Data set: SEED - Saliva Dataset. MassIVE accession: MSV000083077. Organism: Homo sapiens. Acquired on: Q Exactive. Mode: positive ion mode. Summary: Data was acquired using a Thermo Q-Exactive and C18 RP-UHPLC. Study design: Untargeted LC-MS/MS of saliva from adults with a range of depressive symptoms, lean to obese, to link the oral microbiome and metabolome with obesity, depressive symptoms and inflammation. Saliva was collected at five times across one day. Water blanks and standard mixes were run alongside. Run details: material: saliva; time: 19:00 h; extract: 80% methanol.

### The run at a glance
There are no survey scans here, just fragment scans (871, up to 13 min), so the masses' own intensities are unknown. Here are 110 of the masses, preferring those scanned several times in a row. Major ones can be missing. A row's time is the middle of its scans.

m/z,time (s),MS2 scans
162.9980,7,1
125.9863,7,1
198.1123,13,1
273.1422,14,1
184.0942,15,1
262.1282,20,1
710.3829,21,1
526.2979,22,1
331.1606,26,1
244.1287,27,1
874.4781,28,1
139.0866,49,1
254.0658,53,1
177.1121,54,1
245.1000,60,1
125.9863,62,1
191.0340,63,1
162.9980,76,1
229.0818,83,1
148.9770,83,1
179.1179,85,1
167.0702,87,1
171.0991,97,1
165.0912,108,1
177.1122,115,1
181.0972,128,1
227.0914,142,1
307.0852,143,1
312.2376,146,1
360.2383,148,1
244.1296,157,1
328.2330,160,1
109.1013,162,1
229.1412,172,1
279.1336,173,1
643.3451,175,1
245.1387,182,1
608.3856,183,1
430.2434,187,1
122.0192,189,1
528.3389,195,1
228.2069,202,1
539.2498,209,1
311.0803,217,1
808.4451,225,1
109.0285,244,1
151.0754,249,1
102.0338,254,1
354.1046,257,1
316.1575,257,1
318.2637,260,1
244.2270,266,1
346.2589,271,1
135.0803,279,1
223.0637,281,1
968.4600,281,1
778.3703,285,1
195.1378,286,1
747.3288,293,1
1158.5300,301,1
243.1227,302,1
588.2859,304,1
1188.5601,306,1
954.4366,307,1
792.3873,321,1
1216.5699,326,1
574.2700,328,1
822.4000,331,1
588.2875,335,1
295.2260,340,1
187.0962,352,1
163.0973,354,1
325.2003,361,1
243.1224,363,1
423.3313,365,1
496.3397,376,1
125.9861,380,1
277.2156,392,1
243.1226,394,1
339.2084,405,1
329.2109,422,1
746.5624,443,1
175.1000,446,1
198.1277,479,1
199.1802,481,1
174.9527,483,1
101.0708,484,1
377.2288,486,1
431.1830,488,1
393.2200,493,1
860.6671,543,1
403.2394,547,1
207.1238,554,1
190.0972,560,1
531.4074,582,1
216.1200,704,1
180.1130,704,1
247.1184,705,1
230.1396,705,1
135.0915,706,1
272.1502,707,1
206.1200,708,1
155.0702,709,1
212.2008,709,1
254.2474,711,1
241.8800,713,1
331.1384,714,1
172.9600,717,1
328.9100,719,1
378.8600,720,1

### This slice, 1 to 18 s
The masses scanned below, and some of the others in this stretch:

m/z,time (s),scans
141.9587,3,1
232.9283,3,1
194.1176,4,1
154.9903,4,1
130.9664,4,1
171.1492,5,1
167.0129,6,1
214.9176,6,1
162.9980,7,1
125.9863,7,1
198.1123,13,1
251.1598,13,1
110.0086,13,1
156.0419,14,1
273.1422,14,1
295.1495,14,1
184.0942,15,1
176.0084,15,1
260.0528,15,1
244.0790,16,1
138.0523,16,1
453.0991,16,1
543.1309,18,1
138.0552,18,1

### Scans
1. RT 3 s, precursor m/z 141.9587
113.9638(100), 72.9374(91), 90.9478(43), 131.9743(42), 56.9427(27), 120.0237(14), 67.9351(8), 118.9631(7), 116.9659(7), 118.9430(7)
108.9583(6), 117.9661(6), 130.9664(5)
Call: Likely inorganic or metal-containing ion.

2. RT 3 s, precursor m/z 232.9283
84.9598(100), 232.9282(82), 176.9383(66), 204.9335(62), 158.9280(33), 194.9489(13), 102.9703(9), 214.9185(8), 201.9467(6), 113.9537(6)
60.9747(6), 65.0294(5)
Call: Likely inorganic or metal-containing ion.

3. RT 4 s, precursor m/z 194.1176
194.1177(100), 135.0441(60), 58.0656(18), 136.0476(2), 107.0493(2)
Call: [M]+ of C11H16NO2; best candidate, uncertain: (4-carboxyphenyl)methyl-trimethylazanium, C[N+](C)(C)Cc1ccc(C(=O)O)cc1.
Peaks: 58.0656 C3H8N+; 135.0441 C8H7O2+ (C3H9N lost); 194.1177 precursor
Ranked candidates for C11H16NO2 [M]+: (4-carboxyphenyl)methyl-trimethylazanium, C[N+](C)(C)Cc1ccc(C(=O)O)cc1 58%; (3-carboxyphenyl)methyl-trimethylazanium, C[N+](C)(C)Cc1cccc(C(=O)O)c1 6%; something else 36%

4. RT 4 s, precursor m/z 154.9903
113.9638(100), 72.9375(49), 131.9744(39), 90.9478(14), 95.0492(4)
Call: Likely inorganic or metal-containing ion.

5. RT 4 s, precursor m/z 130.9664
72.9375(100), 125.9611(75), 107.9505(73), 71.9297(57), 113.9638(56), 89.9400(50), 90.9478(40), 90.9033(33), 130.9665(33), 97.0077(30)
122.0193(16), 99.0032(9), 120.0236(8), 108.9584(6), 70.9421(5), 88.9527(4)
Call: Reads as iron adduct ion (FeC2H5NO2+).

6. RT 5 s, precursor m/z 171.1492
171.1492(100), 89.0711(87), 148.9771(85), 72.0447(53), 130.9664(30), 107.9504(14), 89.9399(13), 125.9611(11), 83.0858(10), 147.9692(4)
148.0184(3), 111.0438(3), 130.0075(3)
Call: [M+H]+ of C9H18N2O; best candidate, uncertain: 3-Cyclohexyl-1,1-dimethylurea, CN(C)C(=O)NC1CCCCC1.

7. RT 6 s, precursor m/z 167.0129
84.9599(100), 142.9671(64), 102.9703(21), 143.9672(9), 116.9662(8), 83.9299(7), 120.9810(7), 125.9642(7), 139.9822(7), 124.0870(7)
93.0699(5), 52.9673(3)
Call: Likely inorganic or metal-containing ion. This scan alone may not settle the call.

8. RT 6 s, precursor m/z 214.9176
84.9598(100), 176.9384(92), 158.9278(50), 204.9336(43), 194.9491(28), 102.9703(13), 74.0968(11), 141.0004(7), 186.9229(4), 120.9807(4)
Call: Likely inorganic or metal-containing ion.

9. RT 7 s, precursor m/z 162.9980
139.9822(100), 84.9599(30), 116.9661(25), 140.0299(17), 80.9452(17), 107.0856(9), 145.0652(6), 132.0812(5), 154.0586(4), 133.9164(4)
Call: Likely inorganic or metal-containing ion.

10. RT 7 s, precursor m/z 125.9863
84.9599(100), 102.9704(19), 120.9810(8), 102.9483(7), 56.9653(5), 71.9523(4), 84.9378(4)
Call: Reads as calcium adduct ion (CaC3H4NO2+).

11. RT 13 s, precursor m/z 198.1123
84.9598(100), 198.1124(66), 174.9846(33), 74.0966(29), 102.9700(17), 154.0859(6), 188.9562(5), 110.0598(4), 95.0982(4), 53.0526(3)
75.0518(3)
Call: Best ion formula, uncertain: C10H16NO3+. This scan alone may not settle the call. Much of the strong signal is not assigned to this ion.

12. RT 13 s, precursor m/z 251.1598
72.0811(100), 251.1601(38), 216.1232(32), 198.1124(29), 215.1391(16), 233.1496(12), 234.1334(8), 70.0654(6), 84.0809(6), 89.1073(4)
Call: Likely formula C10H22N2O5 ([M+H]+, ion C10H23N2O5+). Class: Organooxygen compounds.
Peaks: 70.0654 C4H8N+; 72.0811 C4H10N+; 84.0809 C5H10N+; 89.1073 C4H13N2+; 198.1124 C10H16NO3+ (2 H2O + NH3 lost); 215.1391 C10H19N2O3+ (2 H2O lost); 216.1232 C10H18NO4+ (H2O + NH3 lost); 233.1496 C10H21N2O4+ (H2O lost); 234.1334 C10H20NO5+ (NH3 lost); 251.1601 precursor
Ranked candidates for C10H22N2O5 [M+H]+: NCCCCNCC(=O)C(O)C(O)C(O)CO (in silico) 5%; NCCCCNC1C(O)OC(CO)C(O)C1O (in silico) 4%; NCCCCNCC1(O)OC(CO)C(O)C1O (in silico) 4%; NCCCCNC(C=O)C(O)C(O)C(O)CO (in silico) 3%; something else 84%

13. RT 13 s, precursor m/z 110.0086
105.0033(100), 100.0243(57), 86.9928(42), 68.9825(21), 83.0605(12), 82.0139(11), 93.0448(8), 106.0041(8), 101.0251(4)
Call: Reads as magnesium adduct ion (MgC3H4NO2+).

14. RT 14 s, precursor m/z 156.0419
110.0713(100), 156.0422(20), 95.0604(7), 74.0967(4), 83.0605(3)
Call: Likely inorganic or metal-containing ion. This scan alone may not settle the call.

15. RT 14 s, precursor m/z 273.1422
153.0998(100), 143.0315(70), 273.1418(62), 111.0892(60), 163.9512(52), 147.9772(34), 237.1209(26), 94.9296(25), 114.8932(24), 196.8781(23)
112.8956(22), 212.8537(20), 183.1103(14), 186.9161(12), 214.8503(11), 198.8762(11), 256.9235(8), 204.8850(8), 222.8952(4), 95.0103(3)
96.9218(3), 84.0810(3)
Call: Comes out with scan 12, and the two masses fit one molecule, C10H22N2O5, as [M+H]+ there and [M+Na]+ here. That would make the ion C10H22N2NaO5+.
Peaks: 111.0892 C4H12N2Na+; 143.0315 C4H8NaO4+; 153.0998 C6H14N2NaO+; 183.1103 C7H16N2NaO2+ (C3H6O3 lost); 273.1418 precursor

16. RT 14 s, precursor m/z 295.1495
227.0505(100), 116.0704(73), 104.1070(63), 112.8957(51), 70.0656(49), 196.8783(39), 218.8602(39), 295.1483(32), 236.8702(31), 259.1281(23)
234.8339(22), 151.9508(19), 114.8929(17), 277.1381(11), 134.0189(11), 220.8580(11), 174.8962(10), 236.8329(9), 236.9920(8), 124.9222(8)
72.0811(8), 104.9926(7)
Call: Best ion formula, uncertain: C11H23N2O7+. The call may need more than this one scan. Much of the strong signal is not assigned to this ion.

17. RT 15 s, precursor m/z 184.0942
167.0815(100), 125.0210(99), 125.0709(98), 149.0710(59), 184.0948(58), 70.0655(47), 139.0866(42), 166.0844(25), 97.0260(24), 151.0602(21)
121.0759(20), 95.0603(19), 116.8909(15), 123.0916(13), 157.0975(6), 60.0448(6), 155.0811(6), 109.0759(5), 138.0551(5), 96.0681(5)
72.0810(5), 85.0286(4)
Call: Ion formula C7H15NNaO3+; adduct and structure open. This scan alone may not settle the call. Much of the strong signal is not assigned to this ion.

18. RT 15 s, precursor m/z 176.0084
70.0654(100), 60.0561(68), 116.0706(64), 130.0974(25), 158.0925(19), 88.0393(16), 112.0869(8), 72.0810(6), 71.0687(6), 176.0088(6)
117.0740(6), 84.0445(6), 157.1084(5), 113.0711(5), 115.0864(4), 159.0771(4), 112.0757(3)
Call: Not annotated.

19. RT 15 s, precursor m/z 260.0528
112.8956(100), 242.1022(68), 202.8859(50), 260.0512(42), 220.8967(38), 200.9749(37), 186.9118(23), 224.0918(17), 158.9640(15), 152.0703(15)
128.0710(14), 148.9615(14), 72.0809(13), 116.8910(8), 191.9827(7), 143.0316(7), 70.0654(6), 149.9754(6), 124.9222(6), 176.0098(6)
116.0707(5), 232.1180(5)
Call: Ion formula C6H15NO8P+; adduct and structure open. This scan alone may not settle the call. Much of the strong signal is not assigned to this ion.

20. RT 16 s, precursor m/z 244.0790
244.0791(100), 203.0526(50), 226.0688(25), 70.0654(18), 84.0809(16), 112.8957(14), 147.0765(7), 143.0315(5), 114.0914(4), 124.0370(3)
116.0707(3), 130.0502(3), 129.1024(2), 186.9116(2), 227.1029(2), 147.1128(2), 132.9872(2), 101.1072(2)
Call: Likely formula C8H15NO6 ([M+Na]+, ion C8H15NNaO6+). Class: Organooxygen compounds.
Peaks: 70.0654 C4H8N+; 84.0809 C5H10N+; 114.0914 C6H12NO+; 116.0707 C5H10NO2+; 124.0370 C4H7NNaO2+; 130.0502 C5H8NO3+; 143.0315 C4H8NaO4+; 203.0526 C6H12NaO6+ (C2H3N lost); 226.0688 C8H13NNaO5+ (H2O lost); 244.0791 precursor
Ranked candidates for C8H15NO6 [M+Na]+: N-Acetyl-D-Mannosamine, CC(=O)NC(C=O)C(O)C(O)C(O)CO 15%; N-acetylglucosamine, CC(=O)NC1C(O)OC(CO)C(O)C1O 6%; something else 79%

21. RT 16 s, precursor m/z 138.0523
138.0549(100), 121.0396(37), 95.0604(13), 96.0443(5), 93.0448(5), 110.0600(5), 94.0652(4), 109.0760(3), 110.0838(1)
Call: Fragments with one fitting formula: 96.0443 C5H6NO+, 93.0448 C5H5N2+.

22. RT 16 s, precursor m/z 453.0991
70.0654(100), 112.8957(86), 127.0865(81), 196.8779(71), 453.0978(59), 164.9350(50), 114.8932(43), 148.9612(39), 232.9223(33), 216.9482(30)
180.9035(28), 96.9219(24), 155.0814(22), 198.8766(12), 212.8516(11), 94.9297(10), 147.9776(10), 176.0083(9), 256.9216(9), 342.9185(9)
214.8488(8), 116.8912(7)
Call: Likely inorganic or metal-containing ion.

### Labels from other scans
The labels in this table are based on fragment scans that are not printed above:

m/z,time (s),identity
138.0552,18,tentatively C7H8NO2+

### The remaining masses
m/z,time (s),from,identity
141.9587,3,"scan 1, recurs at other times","probably an inorganic or metal-containing ion (perhaps background, or a peak's tail)"
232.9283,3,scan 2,probably an inorganic or metal-containing ion
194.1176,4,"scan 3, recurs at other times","tentatively (4-carboxyphenyl)methyl-trimethylazanium, C11H16NO2 [M]+, usually a lab contaminant (perhaps background, or a peak's tail)"
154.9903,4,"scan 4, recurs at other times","probably an inorganic or metal-containing ion (perhaps background, or a peak's tail)"
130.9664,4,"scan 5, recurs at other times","probably an iron adduct ion (perhaps background, or a peak's tail)"
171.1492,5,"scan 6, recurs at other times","tentatively 3-Cyclohexyl-1,1-dimethylurea, C9H18N2O [M+H]+ (perhaps background, or a peak's tail)"
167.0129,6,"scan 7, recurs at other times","probably an inorganic or metal-containing ion (perhaps background, or a peak's tail)"
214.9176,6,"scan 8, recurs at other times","probably an inorganic or metal-containing ion (perhaps background, or a peak's tail)"
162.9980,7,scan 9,probably an inorganic or metal-containing ion
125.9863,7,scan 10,probably a calcium adduct ion
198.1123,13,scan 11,tentatively C10H16NO3+ (the spectrum may be mixed)
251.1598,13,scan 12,probably C10H22N2O5 [M+H]+
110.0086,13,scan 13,probably a magnesium adduct ion
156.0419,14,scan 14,probably an inorganic or metal-containing ion
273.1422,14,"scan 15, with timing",probably [M+Na]+ of the molecule that gives 251.1598 (C10H22N2O5)
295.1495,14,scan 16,tentatively C11H23N2O7+ (the spectrum may be mixed)
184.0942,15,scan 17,probably C7H15NNaO3+ (the spectrum may be mixed)
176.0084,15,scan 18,no label
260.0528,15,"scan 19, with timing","probably C6H15NO8P+ (the spectrum may be mixed), though it may just be [M+K]+ of the molecule that gives 244.0790 (C8H15NO6)"
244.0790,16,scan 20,probably C8H15NO6 [M+Na]+
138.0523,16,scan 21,no label
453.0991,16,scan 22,probably an inorganic or metal-containing ion
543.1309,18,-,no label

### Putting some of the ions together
- At 13 s, 2 masses probably come from one molecule, C10H22N2O5: 251.1598 [M+H]+ and 273.1422 [M+Na]+.